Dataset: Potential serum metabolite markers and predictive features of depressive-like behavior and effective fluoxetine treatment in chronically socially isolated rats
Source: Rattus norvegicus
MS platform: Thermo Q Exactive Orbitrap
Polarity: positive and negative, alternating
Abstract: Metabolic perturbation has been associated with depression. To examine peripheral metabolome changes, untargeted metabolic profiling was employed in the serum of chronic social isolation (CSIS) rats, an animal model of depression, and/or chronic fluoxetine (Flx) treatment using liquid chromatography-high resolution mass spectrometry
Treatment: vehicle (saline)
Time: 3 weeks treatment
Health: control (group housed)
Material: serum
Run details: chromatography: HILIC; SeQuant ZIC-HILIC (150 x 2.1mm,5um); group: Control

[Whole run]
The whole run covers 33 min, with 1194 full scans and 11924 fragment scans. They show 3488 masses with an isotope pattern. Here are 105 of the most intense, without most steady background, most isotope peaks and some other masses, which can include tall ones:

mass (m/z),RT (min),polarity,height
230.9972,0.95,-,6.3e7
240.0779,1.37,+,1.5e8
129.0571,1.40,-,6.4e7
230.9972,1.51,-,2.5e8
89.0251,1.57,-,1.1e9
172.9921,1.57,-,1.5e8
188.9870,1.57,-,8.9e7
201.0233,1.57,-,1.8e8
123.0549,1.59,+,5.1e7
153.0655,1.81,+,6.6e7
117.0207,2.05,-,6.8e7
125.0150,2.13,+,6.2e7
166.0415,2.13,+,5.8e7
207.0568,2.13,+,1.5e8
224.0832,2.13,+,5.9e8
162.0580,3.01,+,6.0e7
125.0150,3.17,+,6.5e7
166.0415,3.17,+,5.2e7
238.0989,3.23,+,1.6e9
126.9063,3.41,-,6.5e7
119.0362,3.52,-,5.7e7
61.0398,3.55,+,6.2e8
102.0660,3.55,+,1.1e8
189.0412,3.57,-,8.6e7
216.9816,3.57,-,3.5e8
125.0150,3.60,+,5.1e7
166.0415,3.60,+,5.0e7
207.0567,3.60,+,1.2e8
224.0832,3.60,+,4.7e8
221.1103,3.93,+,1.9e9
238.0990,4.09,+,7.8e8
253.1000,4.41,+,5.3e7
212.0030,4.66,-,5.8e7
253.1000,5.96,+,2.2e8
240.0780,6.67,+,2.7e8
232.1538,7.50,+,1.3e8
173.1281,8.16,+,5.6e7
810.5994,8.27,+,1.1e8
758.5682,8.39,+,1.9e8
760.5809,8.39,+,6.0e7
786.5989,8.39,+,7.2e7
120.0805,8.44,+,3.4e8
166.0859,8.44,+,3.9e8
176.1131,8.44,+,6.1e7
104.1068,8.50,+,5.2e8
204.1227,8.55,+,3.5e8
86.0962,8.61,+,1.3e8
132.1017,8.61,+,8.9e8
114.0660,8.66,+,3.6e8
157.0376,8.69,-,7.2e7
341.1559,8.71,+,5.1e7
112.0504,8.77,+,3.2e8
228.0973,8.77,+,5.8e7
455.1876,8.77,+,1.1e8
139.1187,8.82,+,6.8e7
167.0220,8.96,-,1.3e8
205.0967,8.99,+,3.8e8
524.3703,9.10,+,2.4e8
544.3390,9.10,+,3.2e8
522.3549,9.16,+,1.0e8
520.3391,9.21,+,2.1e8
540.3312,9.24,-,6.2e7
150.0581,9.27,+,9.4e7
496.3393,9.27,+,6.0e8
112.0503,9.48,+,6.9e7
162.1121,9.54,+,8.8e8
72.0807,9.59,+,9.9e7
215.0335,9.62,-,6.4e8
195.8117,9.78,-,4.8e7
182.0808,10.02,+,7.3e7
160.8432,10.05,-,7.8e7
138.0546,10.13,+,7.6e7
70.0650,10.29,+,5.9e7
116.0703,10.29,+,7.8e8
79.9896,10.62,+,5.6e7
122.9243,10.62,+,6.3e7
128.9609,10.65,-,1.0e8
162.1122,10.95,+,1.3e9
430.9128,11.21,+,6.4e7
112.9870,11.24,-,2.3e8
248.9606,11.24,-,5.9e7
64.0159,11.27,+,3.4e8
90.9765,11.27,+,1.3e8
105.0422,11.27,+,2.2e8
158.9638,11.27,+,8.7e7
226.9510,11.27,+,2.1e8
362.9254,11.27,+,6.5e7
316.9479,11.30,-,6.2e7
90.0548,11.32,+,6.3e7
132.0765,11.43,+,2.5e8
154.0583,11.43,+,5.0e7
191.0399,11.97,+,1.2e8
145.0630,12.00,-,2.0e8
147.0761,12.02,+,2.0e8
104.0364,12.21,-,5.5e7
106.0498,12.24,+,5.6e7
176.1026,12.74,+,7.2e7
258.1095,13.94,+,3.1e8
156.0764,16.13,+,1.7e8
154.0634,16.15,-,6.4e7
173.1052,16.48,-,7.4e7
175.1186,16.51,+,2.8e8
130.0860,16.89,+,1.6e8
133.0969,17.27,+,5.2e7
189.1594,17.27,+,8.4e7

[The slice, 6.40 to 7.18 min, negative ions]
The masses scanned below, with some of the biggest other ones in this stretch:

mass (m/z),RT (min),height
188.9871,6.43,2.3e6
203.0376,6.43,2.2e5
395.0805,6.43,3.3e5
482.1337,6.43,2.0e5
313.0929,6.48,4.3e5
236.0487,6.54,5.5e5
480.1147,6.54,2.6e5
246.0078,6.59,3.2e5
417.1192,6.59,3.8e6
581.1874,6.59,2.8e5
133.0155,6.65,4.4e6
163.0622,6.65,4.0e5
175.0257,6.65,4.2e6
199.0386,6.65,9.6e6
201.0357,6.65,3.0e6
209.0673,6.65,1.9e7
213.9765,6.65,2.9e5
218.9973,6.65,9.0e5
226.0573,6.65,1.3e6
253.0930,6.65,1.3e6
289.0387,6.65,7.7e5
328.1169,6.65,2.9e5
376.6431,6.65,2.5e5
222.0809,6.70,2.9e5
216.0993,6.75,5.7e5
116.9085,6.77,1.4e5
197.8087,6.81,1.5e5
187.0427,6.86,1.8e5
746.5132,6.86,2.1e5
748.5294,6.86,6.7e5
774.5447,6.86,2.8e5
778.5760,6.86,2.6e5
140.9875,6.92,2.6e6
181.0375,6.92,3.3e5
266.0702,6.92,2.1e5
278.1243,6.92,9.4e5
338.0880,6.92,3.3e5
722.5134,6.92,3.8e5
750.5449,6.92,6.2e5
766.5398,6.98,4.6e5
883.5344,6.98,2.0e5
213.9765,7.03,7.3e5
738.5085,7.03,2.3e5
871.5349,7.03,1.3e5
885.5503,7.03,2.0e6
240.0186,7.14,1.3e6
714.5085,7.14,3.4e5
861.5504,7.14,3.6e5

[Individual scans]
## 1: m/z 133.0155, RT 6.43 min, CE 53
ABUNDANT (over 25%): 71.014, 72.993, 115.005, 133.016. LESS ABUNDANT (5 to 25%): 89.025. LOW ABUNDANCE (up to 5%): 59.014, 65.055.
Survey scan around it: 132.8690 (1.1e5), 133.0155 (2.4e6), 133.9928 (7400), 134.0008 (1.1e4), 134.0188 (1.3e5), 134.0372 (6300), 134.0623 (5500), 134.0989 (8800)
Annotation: Neutral losses: H2O to 115.005. No confident formula. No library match.

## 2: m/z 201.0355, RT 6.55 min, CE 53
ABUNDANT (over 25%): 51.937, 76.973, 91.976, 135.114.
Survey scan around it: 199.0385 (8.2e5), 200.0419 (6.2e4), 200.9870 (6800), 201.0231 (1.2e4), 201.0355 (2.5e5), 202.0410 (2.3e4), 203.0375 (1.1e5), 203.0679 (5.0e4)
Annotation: Reads as inorganic or metal-containing ion.

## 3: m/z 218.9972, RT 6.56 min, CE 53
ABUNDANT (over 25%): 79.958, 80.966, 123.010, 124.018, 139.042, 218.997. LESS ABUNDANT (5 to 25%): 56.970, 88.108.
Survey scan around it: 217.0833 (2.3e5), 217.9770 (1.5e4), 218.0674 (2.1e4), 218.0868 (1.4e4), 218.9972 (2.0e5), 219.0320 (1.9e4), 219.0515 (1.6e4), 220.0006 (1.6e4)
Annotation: Ion C7H7O6S-, likely [M-H]- of C7H8O6S; structure open. Class: Organic sulfuric acids and derivatives.
Annotated peaks: 80.966: HO3S- (loss of C7H6O3); 124.018: C6H4O3-•; 218.997: C7H7O6S- precursor
Chance of each structure for C7H8O6S [M-H]-: (4-hydroxy-2-methoxyphenyl) hydrogen sulfate, COc1cc(O)ccc1OS(=O)(=O)O, p=14%; COc1cc(OS(=O)(=O)O)ccc1O (in silico), p=9%; other, p=77%

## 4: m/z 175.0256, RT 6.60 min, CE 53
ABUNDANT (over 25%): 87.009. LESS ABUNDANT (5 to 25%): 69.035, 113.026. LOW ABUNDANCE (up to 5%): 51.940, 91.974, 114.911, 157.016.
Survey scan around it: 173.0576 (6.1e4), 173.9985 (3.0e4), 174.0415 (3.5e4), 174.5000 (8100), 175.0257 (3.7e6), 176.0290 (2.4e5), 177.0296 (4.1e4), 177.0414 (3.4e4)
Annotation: Ion formula probably C6H7O6-.
Annotated peaks: 69.035: C4H5O- (loss of C2H2O5); 87.009: C3H3O3- (loss of C3H4O3)

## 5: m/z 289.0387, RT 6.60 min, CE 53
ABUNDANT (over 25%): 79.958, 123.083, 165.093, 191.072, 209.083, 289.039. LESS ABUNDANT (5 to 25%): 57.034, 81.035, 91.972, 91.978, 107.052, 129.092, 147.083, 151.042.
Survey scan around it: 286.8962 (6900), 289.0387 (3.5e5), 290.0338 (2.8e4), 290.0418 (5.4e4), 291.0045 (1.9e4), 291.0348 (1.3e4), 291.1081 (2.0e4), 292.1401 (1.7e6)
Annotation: Ion C11H13O7S-, likely [M-H]- of C11H14O7S; structure open.
Annotated peaks: 57.034: C3H5O-; 81.035: C5H5O-; 147.083: C10H11O- (loss of CH2O6S); 165.093: C10H13O2- (loss of CO5S); 191.072: C11H11O3- (loss of H2O4S); 209.083: C11H13O4- (loss of SO3); 289.039: C11H13O7S- precursor

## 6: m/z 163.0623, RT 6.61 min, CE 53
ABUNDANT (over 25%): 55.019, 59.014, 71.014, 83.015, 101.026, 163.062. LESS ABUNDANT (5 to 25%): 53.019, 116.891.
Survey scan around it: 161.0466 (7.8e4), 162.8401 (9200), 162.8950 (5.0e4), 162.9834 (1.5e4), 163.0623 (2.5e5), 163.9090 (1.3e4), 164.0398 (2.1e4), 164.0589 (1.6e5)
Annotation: Ion formula C6H11O5-; adduct and structure open.
Annotated peaks: 55.019: C3H3O- (loss of C3H8O4); 59.014: C2H3O2- (loss of C4H8O3); 71.014: C3H3O2- (loss of C3H8O3); 83.015: C4H3O2-; 101.026: C4H5O3- (loss of C2H6O2); 163.062: C6H11O5- precursor

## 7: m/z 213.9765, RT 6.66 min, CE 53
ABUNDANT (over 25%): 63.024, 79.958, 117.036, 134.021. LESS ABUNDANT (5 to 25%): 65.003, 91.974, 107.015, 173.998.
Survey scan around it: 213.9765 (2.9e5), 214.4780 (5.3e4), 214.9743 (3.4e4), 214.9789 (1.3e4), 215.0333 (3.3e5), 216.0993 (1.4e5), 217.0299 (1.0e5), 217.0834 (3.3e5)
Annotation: Neutral losses: SO3 to 134.021. No confident formula. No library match.

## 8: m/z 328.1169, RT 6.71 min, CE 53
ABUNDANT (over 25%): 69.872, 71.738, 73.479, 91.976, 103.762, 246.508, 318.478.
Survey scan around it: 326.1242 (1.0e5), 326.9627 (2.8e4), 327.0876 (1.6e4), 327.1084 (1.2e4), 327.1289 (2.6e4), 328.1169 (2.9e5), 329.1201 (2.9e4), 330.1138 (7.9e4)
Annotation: Ion formula probably C12H23ClNO7-. This ion alone may not settle the call. Much of the strong signal is not assigned to this ion.

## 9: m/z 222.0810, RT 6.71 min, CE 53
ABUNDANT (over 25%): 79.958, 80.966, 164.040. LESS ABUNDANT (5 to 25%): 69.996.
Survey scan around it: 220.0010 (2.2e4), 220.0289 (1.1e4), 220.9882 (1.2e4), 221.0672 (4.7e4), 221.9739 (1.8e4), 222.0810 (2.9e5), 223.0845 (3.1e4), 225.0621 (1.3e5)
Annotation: Likely calcium adduct ion: CaC10H16NO2-.

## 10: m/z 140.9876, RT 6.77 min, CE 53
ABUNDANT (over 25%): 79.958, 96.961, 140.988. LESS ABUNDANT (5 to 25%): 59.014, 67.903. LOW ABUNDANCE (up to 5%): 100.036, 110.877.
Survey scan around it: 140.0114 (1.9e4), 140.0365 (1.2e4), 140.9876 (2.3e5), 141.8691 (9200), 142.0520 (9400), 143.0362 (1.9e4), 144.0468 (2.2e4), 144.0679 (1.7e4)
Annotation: Reads as inorganic or metal-containing ion.

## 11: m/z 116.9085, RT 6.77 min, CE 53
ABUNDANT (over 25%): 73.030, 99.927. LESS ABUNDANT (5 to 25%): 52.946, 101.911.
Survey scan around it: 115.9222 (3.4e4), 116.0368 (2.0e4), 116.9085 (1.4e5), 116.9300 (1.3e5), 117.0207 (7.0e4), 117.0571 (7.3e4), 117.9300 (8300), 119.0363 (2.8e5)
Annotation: Reads as inorganic or metal-containing ion. The spectrum may be mixed.

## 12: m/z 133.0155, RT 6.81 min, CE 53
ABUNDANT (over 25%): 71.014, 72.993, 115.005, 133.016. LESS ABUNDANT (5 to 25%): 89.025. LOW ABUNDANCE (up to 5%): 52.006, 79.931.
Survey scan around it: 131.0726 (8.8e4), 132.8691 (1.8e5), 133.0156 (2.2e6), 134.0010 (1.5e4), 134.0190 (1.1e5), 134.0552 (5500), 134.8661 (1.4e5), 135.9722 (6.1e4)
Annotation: Neutral losses: H2O to 115.005. No confident formula. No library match.

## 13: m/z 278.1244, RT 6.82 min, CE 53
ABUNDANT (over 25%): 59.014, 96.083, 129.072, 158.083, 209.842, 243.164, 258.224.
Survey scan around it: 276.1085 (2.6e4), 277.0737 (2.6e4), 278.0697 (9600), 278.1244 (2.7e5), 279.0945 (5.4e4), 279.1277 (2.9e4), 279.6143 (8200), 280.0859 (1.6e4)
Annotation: Ion formula probably C11H20NO7-. A better scan would help confirm this.
Annotated peaks: 59.014: C2H3O2-; 96.083: C6H10N- (loss of C5H10O7); 129.072: C10H9-; 158.083: C7H12NO3- (loss of C4H8O4)

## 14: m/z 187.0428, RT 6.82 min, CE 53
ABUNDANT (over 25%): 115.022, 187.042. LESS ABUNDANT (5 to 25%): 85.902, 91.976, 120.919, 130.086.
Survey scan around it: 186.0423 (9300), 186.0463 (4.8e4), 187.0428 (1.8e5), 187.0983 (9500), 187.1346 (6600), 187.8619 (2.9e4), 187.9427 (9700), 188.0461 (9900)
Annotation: Ranked ion formulas (unconfirmed): C8H11O3S- 0.44. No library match.

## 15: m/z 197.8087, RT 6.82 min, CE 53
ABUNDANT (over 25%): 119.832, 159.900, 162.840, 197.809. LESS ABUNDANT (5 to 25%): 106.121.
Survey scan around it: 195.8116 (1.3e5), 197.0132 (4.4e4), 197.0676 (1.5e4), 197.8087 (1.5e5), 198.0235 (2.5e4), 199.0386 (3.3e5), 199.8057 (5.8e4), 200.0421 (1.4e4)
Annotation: Reads as inorganic or metal-containing ion.

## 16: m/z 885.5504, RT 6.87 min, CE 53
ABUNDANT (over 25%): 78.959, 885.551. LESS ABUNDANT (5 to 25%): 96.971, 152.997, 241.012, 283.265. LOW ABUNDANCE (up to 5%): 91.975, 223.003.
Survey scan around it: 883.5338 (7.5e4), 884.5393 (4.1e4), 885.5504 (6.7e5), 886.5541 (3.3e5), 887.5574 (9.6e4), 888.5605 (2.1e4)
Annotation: Likely the lipid PI 38:4 (C47H83O13P, [M-H]-).
Annotated peaks: 78.959: O3P-; 96.971: H2O4P-; 152.997: C3H6O5P-; 241.012: C6H10O8P-; 283.265: C18H35O2-; 885.551: C47H82O13P- precursor

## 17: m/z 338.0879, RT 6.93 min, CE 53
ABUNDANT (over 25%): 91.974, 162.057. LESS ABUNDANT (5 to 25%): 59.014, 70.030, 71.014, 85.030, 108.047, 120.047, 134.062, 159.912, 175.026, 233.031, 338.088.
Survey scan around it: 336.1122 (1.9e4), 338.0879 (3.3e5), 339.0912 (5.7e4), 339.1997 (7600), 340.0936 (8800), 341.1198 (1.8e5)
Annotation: Ion C15H16NO8-, likely [M-H]- of C15H17NO8; structure open.
Annotated peaks: 59.014: C2H3O2-; 70.030: C3H4NO-; 71.014: C3H3O2-; 85.030: C4H5O2-; 120.047: C7H6NO-; 134.062: C8H8NO-; 162.057: C9H8NO2- (loss of C6H8O6); 175.026: C6H7O6- (loss of C9H9NO2); 233.031: C8H9O8- (loss of C7H7N); 338.088: C15H16NO8- precursor

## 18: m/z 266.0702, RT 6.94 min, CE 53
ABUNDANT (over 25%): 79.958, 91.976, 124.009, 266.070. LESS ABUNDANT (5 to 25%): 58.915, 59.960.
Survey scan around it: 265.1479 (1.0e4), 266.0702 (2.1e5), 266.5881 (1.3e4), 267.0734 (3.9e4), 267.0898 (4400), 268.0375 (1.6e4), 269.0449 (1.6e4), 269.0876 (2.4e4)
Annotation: Ion formula probably C9H16NO6S-. A better scan would help confirm this.
Annotated peaks: 124.009: C2H6NO3S- (loss of C7H10O3); 266.070: C9H16NO6S- precursor

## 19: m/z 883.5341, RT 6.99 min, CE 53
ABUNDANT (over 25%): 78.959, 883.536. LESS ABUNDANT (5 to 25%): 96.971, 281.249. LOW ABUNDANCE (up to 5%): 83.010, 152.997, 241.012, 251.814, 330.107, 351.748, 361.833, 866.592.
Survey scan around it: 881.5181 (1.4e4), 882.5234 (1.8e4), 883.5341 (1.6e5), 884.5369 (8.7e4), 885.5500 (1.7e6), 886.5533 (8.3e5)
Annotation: A weak lead: PI 38:5, C47H81O13P, [M-H]-.
Annotated peaks: 78.959: O3P-; 96.971: H2O4P-; 241.012: C6H10O8P-; 281.249: C18H33O2-; 883.536: C47H80O13P- precursor

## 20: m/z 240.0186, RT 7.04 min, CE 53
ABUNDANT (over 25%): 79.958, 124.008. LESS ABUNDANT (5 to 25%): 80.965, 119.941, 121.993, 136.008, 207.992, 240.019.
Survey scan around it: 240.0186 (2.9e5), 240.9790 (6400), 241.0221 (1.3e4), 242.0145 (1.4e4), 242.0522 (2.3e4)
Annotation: Ion formula probably C6H10NO7S-.
Annotated peaks: 80.965: HO3S- (loss of C6H9NO4); 124.008: C2H6NO3S- (loss of C4H4O4); 136.008: C3H6NO3S- (loss of C3H4O4); 207.992: C5H6NO6S- (loss of CH4O); 240.019: C6H10NO7S- precursor
Chance of each structure for C6H11NO7S [M-H]-: COC(=O)C(O)C(=O)NCCS(=O)(=O)O (in silico), p=14%; other, p=86%

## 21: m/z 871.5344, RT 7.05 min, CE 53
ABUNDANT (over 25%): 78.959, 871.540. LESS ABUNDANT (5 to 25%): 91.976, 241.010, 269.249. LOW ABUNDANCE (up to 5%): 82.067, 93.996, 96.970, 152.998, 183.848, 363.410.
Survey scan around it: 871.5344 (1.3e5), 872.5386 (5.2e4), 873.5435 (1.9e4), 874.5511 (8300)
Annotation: Ion C46H80O13P-, likely [M-H]- of C46H81O13P; structure open.
Annotated peaks: 78.959: O3P-; 269.249: C17H33O2-; 871.540: C46H80O13P- precursor

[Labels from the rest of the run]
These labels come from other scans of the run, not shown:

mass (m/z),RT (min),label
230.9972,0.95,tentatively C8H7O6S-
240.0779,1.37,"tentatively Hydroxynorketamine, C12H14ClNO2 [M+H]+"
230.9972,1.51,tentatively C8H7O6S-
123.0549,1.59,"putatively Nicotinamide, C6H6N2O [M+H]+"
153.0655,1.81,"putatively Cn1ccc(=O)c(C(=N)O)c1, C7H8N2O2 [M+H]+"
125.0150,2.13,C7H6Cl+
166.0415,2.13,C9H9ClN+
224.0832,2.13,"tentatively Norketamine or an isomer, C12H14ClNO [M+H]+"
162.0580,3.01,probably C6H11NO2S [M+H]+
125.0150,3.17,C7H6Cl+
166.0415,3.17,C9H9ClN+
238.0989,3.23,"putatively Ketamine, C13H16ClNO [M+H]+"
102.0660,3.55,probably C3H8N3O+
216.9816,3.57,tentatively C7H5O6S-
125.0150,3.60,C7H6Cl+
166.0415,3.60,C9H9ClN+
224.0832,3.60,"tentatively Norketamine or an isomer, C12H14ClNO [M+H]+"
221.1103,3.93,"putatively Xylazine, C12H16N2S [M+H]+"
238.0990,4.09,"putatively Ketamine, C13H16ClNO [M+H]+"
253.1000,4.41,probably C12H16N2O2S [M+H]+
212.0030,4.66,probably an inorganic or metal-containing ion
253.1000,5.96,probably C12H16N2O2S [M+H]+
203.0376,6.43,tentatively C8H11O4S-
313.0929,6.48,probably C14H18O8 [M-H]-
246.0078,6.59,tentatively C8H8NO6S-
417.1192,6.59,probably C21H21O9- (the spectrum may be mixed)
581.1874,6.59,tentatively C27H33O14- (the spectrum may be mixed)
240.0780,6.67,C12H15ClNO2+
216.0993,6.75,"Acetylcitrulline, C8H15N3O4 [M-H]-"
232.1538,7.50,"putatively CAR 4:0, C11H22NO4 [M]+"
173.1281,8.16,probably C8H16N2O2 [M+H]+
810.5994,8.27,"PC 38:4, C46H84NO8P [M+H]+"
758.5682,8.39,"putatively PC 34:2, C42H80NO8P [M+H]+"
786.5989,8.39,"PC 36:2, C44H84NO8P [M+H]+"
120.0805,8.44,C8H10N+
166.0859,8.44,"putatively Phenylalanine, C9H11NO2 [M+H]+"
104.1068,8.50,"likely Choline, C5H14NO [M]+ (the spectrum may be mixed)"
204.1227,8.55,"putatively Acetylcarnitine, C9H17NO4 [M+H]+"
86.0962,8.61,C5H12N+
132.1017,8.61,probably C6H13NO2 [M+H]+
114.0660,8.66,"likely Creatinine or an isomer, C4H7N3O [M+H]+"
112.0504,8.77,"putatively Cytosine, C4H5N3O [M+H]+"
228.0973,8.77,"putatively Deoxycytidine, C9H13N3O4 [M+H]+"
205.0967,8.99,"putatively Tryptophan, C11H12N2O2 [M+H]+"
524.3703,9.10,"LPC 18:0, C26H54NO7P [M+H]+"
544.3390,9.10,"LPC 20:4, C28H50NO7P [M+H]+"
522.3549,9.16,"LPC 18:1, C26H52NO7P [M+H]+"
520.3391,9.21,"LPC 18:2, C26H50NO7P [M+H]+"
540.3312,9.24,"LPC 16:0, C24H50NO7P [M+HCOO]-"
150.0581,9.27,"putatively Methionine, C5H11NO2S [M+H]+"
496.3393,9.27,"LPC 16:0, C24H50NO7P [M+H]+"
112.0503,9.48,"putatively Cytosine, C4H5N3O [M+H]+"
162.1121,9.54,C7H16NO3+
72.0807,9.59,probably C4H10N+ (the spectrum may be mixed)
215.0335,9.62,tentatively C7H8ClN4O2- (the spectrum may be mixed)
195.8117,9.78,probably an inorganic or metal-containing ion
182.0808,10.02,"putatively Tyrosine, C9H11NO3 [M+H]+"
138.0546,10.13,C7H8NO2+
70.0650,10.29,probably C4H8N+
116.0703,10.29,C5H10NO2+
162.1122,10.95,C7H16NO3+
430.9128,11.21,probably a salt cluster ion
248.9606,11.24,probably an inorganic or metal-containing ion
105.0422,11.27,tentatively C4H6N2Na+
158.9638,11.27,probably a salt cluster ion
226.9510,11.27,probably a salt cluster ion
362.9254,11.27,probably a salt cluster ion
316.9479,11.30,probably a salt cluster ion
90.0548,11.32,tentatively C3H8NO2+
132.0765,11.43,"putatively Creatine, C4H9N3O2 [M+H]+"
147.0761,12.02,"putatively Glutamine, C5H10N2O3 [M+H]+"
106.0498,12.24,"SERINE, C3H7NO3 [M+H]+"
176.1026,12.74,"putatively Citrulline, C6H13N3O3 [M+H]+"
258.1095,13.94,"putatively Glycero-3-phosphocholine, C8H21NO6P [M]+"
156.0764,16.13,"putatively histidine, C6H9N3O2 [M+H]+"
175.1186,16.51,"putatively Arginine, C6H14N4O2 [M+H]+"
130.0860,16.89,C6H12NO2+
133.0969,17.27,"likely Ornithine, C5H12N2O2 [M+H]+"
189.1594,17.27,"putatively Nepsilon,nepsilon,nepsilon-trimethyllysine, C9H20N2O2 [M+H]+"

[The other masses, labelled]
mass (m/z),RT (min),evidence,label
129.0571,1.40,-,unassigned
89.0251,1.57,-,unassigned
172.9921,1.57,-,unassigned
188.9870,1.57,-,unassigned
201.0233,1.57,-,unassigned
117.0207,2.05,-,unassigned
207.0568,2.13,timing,probably [M+H-NH3]+ of the molecule that gives 224.0832 (tentatively Norketamine or an isomer)
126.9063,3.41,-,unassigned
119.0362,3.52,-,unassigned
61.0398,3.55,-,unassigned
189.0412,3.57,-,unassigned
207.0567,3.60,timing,probably [M+H-NH3]+ of the molecule that gives 224.0832 (tentatively Norketamine or an isomer)
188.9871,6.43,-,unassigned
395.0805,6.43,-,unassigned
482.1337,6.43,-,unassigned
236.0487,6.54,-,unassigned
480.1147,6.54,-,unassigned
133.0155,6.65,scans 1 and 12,unassigned
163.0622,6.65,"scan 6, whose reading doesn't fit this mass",unassigned
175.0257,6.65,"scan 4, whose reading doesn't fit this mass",unassigned
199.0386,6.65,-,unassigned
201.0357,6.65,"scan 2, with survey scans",probably an isotope peak of 199.0386
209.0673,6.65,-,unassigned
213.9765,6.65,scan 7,unassigned
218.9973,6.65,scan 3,probably C7H8O6S [M-H]-
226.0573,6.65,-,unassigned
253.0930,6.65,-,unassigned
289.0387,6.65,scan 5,probably C11H14O7S [M-H]-
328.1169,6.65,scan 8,tentatively C12H23ClNO7- (the spectrum may be mixed)
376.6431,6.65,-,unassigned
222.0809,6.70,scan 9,probably a calcium adduct ion
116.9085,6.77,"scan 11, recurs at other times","probably an inorganic or metal-containing ion (perhaps background, or a peak's tail)"
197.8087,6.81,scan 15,probably an inorganic or metal-containing ion
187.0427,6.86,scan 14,unassigned
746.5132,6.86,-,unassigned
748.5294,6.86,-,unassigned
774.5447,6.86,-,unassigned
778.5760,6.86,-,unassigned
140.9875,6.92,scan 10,probably an inorganic or metal-containing ion
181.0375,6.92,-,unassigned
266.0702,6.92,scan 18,tentatively C9H16NO6S-
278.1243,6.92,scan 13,tentatively C11H20NO7-
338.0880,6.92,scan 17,probably C15H17NO8 [M-H]-
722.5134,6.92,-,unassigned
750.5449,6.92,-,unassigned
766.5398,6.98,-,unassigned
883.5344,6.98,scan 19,"tentatively PI 38:5, C47H81O13P [M-H]-"
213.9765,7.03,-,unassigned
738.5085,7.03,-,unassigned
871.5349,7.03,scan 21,probably C46H81O13P [M-H]-
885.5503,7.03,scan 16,"likely PI 38:4, C47H83O13P [M-H]-"
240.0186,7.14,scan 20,tentatively C6H10NO7S-
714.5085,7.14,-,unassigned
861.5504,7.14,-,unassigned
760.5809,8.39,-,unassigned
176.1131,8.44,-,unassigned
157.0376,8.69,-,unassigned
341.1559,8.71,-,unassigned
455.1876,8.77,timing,probably [2M+H]+ of the molecule that gives 228.0973 (putatively Deoxycytidine)
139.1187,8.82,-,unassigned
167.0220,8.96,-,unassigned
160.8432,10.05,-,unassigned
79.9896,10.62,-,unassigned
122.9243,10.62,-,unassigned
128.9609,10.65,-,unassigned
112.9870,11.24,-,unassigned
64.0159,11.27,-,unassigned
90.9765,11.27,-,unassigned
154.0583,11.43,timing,probably [M+Na]+ of the molecule that gives 132.0765 (putatively Creatine)
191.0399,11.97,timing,probably [M+2Na-H]+ of the molecule that gives 147.0761 (putatively Glutamine)
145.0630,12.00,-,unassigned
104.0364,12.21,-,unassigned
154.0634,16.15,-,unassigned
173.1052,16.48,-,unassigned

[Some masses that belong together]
- At 2.13 min, 2 masses probably come from one molecule, tentatively Norketamine or an isomer (C12H14ClNO): 224.0832 [M+H]+ and 207.0568 [M+H-NH3]+.
- At 3.60 min, 2 masses probably come from one molecule, tentatively Norketamine or an isomer (C12H14ClNO): 224.0832 [M+H]+ and 207.0567 [M+H-NH3]+.
- At 8.77 min, 2 masses probably come from one molecule, putatively Deoxycytidine (C9H13N3O4): 228.0973 [M+H]+ and 455.1876 [2M+H]+.
- At 11.43 min, 2 masses probably come from one molecule, putatively Creatine (C4H9N3O2): 132.0765 [M+H]+ and 154.0583 [M+Na]+.
- At 12.02 min, 2 masses probably come from one molecule, putatively Glutamine (C5H10N2O3): 147.0761 [M+H]+ and 191.0399 [M+2Na-H]+.